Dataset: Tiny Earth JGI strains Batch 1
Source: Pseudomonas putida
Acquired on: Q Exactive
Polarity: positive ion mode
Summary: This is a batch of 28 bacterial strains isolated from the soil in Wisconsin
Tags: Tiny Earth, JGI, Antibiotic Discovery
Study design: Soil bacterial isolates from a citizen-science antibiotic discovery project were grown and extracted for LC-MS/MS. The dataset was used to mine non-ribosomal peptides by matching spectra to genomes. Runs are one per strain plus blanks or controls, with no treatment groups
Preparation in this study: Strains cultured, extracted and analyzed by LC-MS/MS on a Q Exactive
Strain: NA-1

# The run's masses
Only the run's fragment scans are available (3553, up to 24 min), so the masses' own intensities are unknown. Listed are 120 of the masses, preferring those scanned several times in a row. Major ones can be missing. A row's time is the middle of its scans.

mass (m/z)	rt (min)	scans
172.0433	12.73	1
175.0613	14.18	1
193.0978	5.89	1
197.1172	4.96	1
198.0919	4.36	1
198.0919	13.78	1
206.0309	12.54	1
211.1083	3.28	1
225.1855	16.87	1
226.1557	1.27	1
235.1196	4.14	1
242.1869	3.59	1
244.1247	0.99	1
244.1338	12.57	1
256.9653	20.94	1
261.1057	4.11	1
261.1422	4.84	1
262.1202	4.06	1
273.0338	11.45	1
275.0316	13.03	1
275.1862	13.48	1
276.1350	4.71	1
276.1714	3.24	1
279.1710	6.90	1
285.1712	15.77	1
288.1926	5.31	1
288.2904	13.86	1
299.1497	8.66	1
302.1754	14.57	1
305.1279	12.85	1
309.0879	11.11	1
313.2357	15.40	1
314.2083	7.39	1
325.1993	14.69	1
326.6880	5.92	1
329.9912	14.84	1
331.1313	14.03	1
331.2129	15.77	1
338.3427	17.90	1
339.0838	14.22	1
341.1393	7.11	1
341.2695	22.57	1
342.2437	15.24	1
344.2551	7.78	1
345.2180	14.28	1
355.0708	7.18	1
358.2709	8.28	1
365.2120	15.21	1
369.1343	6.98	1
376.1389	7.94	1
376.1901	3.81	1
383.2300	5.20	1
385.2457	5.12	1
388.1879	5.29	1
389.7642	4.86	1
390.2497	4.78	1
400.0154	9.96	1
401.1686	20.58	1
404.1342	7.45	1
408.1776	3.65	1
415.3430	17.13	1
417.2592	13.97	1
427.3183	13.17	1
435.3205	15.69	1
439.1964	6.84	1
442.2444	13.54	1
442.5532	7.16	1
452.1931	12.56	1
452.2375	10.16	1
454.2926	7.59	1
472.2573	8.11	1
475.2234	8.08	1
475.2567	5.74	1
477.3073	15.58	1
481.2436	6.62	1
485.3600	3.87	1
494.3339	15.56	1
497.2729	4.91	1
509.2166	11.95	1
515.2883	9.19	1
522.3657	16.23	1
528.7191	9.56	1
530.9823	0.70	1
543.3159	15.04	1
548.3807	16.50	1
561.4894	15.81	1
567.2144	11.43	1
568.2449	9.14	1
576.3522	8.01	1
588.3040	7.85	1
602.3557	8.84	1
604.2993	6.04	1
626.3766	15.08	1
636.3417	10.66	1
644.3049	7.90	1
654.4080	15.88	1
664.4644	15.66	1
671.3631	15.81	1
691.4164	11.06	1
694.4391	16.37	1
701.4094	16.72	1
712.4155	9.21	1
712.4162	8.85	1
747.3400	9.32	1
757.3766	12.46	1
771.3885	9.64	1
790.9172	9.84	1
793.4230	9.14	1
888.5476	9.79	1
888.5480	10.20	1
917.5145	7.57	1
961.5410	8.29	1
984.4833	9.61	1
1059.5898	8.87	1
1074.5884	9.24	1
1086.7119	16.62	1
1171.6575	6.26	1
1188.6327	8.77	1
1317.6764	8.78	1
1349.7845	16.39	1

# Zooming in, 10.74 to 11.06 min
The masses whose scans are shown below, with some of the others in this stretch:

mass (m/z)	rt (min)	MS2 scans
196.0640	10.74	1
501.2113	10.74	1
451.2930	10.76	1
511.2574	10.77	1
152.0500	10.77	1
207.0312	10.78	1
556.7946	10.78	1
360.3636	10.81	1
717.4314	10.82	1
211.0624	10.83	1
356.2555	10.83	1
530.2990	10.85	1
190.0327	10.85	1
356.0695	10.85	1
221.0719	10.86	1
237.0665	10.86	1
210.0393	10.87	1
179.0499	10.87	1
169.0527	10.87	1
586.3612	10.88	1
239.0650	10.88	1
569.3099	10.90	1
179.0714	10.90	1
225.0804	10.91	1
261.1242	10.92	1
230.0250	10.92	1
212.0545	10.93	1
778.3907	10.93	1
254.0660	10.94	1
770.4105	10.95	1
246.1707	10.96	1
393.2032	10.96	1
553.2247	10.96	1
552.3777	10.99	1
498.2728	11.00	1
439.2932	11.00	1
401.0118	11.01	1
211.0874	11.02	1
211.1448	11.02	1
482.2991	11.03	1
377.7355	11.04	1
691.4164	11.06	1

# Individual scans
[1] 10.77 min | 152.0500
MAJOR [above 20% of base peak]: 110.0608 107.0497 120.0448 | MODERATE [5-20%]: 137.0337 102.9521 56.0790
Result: Formula: undetermined. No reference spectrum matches.

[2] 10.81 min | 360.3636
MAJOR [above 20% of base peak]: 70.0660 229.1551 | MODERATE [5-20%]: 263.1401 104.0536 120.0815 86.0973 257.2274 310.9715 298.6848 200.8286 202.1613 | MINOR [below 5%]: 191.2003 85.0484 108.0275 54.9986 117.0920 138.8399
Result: The ion is C25H46N+.
Peaks: m/z 70.0660 C4H8N+ | m/z 86.0973 C5H12N+ | m/z 120.0815 C8H10N+

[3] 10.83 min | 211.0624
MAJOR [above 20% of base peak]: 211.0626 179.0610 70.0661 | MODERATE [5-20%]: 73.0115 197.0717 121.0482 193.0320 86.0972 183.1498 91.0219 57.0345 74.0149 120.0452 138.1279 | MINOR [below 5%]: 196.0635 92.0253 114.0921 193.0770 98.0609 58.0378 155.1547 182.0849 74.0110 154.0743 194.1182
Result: By mass alone: 98.0609 C5H8NO+. Formula: undetermined. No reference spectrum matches.

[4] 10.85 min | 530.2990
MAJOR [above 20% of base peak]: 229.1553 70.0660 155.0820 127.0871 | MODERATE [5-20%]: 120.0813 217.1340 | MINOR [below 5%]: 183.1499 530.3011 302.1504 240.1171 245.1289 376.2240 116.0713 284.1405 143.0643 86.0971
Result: Likely formula C27H39N5O6 ([M+H]+, ion C27H40N5O6+).
Peaks: m/z 70.0660 C4H8N+ | m/z 120.0813 C8H10N+ | m/z 127.0871 C6H11N2O+ | m/z 155.0820 C7H11N2O2+ | m/z 183.1499 C10H19N2O+ | m/z 217.1340 C13H17N2O+ | m/z 229.1553 C11H21N2O3+ | m/z 302.1504 C16H20N3O3+ | m/z 530.3011 C27H40N5O6+ precursor
Candidates for C27H39N5O6 [M+H]+, with the chance of each: CCC(C)C(NC(=O)C1CCCN1C(=O)C(Cc1ccccc1)NC(=O)C1CCCN1C(=O)CN)C(=O)O, p=0.49 | CC(C)CC(NC(=O)C1CCCN1C(=O)C(Cc1ccccc1)NC(=O)C1CCCN1C(=O)CN)C(=O)O, p=0.21 | not listed, p=0.30

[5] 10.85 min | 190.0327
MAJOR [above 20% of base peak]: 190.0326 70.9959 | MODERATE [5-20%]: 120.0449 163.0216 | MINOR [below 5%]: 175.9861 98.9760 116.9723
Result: Tentatively Aeruginol, OCc1csc(-c2ccccc2O)n1 or a related isomer (C10H9NO2S, [M+H-H2O]+).
Peaks: m/z 70.9959 C3H3S+ | m/z 120.0449 C7H6NO+ loss of C3H2S | m/z 163.0216 C9H7OS+ loss of HCN | m/z 190.0326 C10H8NOS+ precursor
Candidates for C10H9NO2S [M+H-H2O]+, with the chance of each: Aeruginol, OCc1csc(-c2ccccc2O)n1, p=0.46 | not listed, p=0.54

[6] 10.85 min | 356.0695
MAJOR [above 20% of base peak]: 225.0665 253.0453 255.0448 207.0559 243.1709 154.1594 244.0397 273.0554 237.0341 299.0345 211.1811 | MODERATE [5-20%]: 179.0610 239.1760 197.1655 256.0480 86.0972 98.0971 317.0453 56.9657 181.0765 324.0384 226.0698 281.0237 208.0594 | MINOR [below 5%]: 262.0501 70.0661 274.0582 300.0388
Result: Ion formula probably C17H14N3O4S+.

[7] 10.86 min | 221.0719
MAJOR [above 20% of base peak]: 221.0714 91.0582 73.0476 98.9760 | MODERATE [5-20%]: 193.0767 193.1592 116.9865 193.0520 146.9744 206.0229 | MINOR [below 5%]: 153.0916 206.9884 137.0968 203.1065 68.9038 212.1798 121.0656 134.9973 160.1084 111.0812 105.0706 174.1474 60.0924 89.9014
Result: Losses from the precursor: CO to 193.0767. By mass alone: 121.0656 C8H9O+, 105.0706 C8H9+. Formula: undetermined. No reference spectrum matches.

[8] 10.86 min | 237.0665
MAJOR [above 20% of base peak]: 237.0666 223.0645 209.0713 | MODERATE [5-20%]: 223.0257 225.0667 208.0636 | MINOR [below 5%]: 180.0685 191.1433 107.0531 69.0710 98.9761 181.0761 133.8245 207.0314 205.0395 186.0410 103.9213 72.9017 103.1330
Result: Ion formula probably C14H9N2O2+.

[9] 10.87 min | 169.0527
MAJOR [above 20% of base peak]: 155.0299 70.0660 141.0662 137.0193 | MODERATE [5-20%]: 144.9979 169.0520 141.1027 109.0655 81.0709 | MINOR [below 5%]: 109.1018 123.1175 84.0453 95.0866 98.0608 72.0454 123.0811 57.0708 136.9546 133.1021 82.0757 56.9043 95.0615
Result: Formula: undetermined. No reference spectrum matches.

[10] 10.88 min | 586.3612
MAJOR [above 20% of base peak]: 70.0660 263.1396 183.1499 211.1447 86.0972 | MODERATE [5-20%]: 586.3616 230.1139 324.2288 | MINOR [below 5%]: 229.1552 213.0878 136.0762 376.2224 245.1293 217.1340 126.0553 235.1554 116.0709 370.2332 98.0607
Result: Likely formula C31H47N5O6 ([M+H]+, ion C31H48N5O6+).
Peaks: m/z 70.0660 C4H8N+ | m/z 86.0972 C5H12N+ | m/z 183.1499 C10H19N2O+ | m/z 211.1447 C11H19N2O2+ | m/z 230.1139 C9H16N3O4+ | m/z 263.1396 C14H19N2O3+ | m/z 324.2288 C17H30N3O3+ | m/z 586.3616 C31H48N5O6+ precursor
Candidates for C31H47N5O6 [M+H]+, with the chance of each: CC(C)CC(N)C(=O)N1CCCC1C(=O)NC(CC(C)C)C(=O)N1CCCC1C(=O)NC(Cc1ccccc1)C(=O)O, p=0.27 | CCC(C)C(NC(=O)C1CCCN1C(=O)C(N)CC(C)C)C(=O)N1CCCC1C(=O)NC(Cc1ccccc1)C(=O)O (in silico), p=0.06 | CCC(C)C(N)C(=O)N1CCCC1C(=O)NC(CC(C)C)C(=O)N1CCCC1C(=O)NC(Cc1ccccc1)C(=O)O (in silico), p=0.03 | not listed, p=0.64

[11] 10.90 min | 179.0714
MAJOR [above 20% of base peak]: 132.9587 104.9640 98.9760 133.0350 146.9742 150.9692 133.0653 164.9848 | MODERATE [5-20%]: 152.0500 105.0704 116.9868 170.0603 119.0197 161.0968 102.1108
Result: Losses from the precursor: CH2O2 to 133.0653, C2H2O3 to 105.0704. By mass alone: 105.0704 C8H9+. Formula: undetermined. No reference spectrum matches.

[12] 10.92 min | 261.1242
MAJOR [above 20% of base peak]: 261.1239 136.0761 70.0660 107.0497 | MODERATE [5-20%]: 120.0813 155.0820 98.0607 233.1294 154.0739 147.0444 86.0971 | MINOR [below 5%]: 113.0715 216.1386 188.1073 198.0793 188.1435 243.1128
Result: [M+H]+ of cyclo(tyrosyl-prolyl) (C14H16N2O3); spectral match. O=C1C(Cc2ccc(O)cc2)N=C(O)C2CCCN12.
Peaks: m/z 70.0660 C4H8N+ pyrrolinium (proline/pyrrolidine immonium) | m/z 98.0607 C5H8NO+ | m/z 107.0497 C7H7O+ hydroxybenzyl | m/z 113.0715 C5H9N2O+ | m/z 136.0761 C8H10NO+ tyrosine immonium | m/z 147.0444 C9H7O2+ | m/z 155.0820 C7H11N2O2+ from *C1N=C(O)C2CCCN2C1=O | m/z 188.1073 C12H14NO+ loss of C2H3NO2 | m/z 233.1294 C13H17N2O2+ loss of CO | m/z 261.1239 C14H17N2O3+ precursor

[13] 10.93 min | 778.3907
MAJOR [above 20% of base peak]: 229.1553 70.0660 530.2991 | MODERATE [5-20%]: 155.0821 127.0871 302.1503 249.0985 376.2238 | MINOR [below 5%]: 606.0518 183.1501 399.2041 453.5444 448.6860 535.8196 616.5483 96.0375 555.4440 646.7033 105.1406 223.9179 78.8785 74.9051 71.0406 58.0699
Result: By mass alone: 155.0821 C7H11N2O2+, 127.0871 C6H11N2O+. Formula: undetermined. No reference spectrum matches.

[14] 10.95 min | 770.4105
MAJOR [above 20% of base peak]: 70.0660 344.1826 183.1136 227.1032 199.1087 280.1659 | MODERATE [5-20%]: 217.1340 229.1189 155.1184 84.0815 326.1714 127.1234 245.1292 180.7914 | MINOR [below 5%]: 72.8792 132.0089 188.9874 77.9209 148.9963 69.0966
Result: The ion is C38H56N7O10+.
Peaks: m/z 70.0660 C4H8N+ | m/z 84.0815 C5H10N+ | m/z 127.1234 C7H15N2+ | m/z 155.1184 C8H15N2O+ | m/z 183.1136 C9H15N2O2+ | m/z 199.1087 C9H15N2O3+ | m/z 217.1340 C13H17N2O+ | m/z 227.1032 C10H15N2O4+ | m/z 229.1189 C10H17N2O4+ | m/z 245.1292 C14H17N2O2+ | m/z 280.1659 C14H22N3O3+ | m/z 344.1826 C15H26N3O6+

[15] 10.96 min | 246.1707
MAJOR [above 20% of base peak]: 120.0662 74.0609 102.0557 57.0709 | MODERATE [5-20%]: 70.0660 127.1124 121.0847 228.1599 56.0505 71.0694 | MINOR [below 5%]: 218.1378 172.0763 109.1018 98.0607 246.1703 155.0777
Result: The ion is C12H24NO4+.
Peaks: m/z 56.0505 C3H6N+ | m/z 57.0709 C4H9+ | m/z 70.0660 C4H8N+ | m/z 74.0609 C3H8NO+ | m/z 102.0557 C4H8NO2+ | m/z 109.1018 C8H13+ | m/z 120.0662 C4H10NO3+ | m/z 127.1124 C8H15O+ | m/z 228.1599 C12H22NO3+ loss of H2O | m/z 246.1703 C12H24NO4+ precursor

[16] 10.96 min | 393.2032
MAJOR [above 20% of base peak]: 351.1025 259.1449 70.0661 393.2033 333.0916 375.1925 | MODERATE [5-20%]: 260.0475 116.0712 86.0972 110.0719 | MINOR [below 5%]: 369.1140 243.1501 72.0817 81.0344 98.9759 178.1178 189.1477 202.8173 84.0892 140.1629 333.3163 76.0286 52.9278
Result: Ion formula probably C20H29N2O6+.
Peaks: m/z 70.0661 C4H8N+ | m/z 86.0972 C5H12N+ | m/z 116.0712 C5H10NO2+ | m/z 243.1501 C15H19N2O+ | m/z 259.1449 C15H19N2O2+ | m/z 375.1925 C20H27N2O5+ loss of H2O | m/z 393.2033 C20H29N2O6+ precursor
Candidates for C20H28N2O6 [M+H]+, with the chance of each: Hunanamycin A, Cc1cc2c3c(c1C)C(C)(C)CCn3c(=O)c(=O)n2CC(O)C(O)C(O)CO, p=0.44 | not listed, p=0.56

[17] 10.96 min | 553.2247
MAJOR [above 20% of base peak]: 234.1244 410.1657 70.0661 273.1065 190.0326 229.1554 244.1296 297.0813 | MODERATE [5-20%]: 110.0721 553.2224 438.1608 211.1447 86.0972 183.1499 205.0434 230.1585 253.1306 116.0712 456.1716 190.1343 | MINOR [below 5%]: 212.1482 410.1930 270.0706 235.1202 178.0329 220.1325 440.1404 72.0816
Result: Ion formula probably C27H33N6O5S+.
Peaks: m/z 70.0661 C4H8N+ | m/z 86.0972 C5H12N+ | m/z 110.0721 C5H8N3+ | m/z 116.0712 C5H10NO2+ | m/z 183.1499 C10H19N2O+ | m/z 190.0326 C10H8NOS+ | m/z 190.1343 C11H16N3+ | m/z 205.0434 C10H9N2OS+ | m/z 211.1447 C11H19N2O2+ | m/z 229.1554 C11H21N2O3+ | m/z 234.1244 C12H16N3O2+ | m/z 244.1296 C10H18N3O4+ | m/z 253.1306 C11H17N4O3+ | m/z 273.1065 C15H17N2OS+ | m/z 410.1657 C21H24N5O2S+ | m/z 438.1608 C22H24N5O3S+ | m/z 456.1716 C22H26N5O4S+ loss of C5H7NO | m/z 553.2224 C27H33N6O5S+ precursor

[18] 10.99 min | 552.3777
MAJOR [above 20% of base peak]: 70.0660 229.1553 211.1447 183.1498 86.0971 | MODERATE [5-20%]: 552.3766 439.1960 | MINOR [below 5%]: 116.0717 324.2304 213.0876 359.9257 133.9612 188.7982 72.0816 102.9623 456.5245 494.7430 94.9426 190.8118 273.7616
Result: Likely formula C28H49N5O6 ([M+H]+, ion C28H50N5O6+).
Peaks: m/z 70.0660 C4H8N+ | m/z 86.0971 C5H12N+ | m/z 183.1498 C10H19N2O+ | m/z 211.1447 C11H19N2O2+ | m/z 229.1553 C11H21N2O3+ | m/z 552.3766 C28H50N5O6+ precursor
Candidates for C28H49N5O6 [M+H]+, with the chance of each: CC(C)CC(N)C(=O)N1CCCC1C(=O)NC(CC(C)C)C(=O)N1CCCC1C(=O)NC(CC(C)C)C(=O)O, p=0.22 | CCC(C)C(N)C(=O)N1CCCC1C(=O)NC(C(=O)N1CCCC1C(=O)NC(C(=O)O)C(C)CC)C(C)CC (in silico), p=0.14 | not listed, p=0.64

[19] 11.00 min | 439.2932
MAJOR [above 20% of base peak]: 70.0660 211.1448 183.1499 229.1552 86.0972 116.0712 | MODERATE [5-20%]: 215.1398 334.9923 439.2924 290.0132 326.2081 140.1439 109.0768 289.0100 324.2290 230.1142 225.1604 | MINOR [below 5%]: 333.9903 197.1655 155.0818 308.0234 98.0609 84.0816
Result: Likely formula C22H38N4O5 ([M+H]+, ion C22H39N4O5+).
Peaks: m/z 70.0660 C4H8N+ | m/z 86.0972 C5H12N+ | m/z 109.0768 C6H9N2+ | m/z 116.0712 C5H10NO2+ | m/z 140.1439 C9H18N+ | m/z 183.1499 C10H19N2O+ | m/z 211.1448 C11H19N2O2+ | m/z 215.1398 C10H19N2O3+ | m/z 225.1604 C12H21N2O2+ | m/z 229.1552 C11H21N2O3+ | m/z 230.1142 C9H16N3O4+ | m/z 324.2290 C17H30N3O3+ | m/z 326.2081 C16H28N3O4+ | m/z 439.2924 C22H39N4O5+ precursor
Candidates for C22H38N4O5 [M+H]+, with the chance of each: CC(C)CC(N)C(=O)N1CCCC1C(=O)N1CCCC1C(=O)NC(CC(C)C)C(=O)O, p=0.04 | CCC(C)C(NC(=O)C1CCCN1C(=O)C1CCCN1C(=O)C(N)CC(C)C)C(=O)O (in silico), p=0.04 | CCC(C)C(N)C(=O)N1CCCC1C(=O)N1CCCC1C(=O)NC(C(=O)O)C(C)CC (in silico), p=0.03 | CCC(C)C(N)C(=O)N1CCCC1C(=O)N1CCCC1C(=O)NC(CC(C)C)C(=O)O (in silico), p=0.03 | not listed, p=0.86

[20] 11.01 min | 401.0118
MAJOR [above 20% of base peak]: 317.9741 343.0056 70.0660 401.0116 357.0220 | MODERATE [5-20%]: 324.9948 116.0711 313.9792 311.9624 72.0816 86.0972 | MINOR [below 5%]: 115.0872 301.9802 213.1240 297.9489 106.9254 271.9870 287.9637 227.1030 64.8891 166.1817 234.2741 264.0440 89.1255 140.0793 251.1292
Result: Losses from the precursor: CO2 to 357.0220. By mass alone: 116.0711 C5H10NO2+, 86.0972 C5H12N+. Formula: undetermined. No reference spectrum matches.

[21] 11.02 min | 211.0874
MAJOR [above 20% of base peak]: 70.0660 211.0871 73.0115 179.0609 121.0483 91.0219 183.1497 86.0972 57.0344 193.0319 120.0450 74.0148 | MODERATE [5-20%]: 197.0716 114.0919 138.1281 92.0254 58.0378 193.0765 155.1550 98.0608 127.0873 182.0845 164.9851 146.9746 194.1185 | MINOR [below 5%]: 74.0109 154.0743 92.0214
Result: Ion formula probably C13H11N2O+.

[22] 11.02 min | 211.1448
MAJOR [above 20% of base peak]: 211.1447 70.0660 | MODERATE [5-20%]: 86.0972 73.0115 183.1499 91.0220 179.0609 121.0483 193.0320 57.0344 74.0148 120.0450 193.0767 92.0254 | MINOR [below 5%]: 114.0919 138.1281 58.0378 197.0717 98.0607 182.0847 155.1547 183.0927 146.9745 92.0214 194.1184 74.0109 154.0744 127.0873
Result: The ion is C11H19N2O2+. Possibly formed in the source.
Peaks: m/z 57.0344 C3H5O+ | m/z 70.0660 C4H8N+ | m/z 86.0972 C5H12N+ | m/z 98.0607 C5H8NO+ | m/z 114.0919 C6H12NO+ loss of C5H7NO | m/z 138.1281 C9H16N+ loss of C2H3NO2 | m/z 155.1547 C9H19N2+ loss of C2O2 | m/z 183.1499 C10H19N2O+ loss of CO | m/z 194.1184 C11H16NO2+ loss of NH3 | m/z 211.1447 C11H19N2O2+ precursor

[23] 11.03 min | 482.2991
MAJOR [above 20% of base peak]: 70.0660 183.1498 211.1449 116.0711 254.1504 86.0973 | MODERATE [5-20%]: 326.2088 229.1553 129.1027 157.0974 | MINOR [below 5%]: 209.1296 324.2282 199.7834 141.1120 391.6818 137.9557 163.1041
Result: Likely formula C23H39N5O6 ([M+H]+, ion C23H40N5O6+). Class: Polypeptides.
Peaks: m/z 70.0660 C4H8N+ | m/z 86.0973 C5H12N+ | m/z 116.0711 C5H10NO2+ | m/z 129.1027 C6H13N2O+ | m/z 157.0974 C7H13N2O2+ | m/z 183.1498 C10H19N2O+ | m/z 209.1296 C11H17N2O2+ | m/z 211.1449 C11H19N2O2+ | m/z 229.1553 C11H21N2O3+ | m/z 254.1504 C12H20N3O3+ | m/z 326.2088 C16H28N3O4+

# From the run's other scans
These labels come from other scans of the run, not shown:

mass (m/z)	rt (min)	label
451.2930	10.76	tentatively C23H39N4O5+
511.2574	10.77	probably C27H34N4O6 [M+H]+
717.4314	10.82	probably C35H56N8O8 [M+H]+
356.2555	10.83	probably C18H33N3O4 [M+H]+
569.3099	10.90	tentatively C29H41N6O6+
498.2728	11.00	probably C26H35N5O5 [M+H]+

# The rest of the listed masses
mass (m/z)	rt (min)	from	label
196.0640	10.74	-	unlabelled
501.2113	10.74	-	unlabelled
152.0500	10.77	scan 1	unlabelled
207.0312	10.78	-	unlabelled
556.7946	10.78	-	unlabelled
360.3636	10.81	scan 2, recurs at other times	C25H46N+ (perhaps background, or a peak's tail)
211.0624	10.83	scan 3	unlabelled
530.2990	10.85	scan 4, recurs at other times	probably C27H39N5O6 [M+H]+ (perhaps background, or a peak's tail)
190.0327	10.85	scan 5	tentatively Aeruginol or an isomer, C10H9NO2S [M+H-H2O]+
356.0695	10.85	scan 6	tentatively C17H14N3O4S+
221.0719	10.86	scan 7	unlabelled
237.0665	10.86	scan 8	tentatively C14H9N2O2+
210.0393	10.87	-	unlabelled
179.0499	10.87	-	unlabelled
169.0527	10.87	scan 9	unlabelled
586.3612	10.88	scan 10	probably C31H47N5O6 [M+H]+
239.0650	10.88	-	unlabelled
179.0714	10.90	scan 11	unlabelled
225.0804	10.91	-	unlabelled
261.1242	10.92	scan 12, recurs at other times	putatively cyclo(tyrosyl-prolyl), C14H16N2O3 [M+H]+ (perhaps background, or a peak's tail)
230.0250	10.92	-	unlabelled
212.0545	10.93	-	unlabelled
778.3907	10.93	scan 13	unlabelled
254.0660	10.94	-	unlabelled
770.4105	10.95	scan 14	C38H56N7O10+
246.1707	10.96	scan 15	C12H24NO4+
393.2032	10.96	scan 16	tentatively C20H29N2O6+
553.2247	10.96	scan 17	tentatively C27H33N6O5S+
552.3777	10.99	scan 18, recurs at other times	probably C28H49N5O6 [M+H]+ (perhaps background, or a peak's tail)
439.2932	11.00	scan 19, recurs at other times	probably C22H38N4O5 [M+H]+ (perhaps background, or a peak's tail)
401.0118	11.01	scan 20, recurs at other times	unlabelled (perhaps background, or a peak's tail)
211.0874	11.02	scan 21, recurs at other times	tentatively C13H11N2O+ (perhaps background, or a peak's tail)
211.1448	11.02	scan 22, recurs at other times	C11H19N2O2+ (perhaps background, or a peak's tail)
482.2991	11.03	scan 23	probably C23H39N5O6 [M+H]+
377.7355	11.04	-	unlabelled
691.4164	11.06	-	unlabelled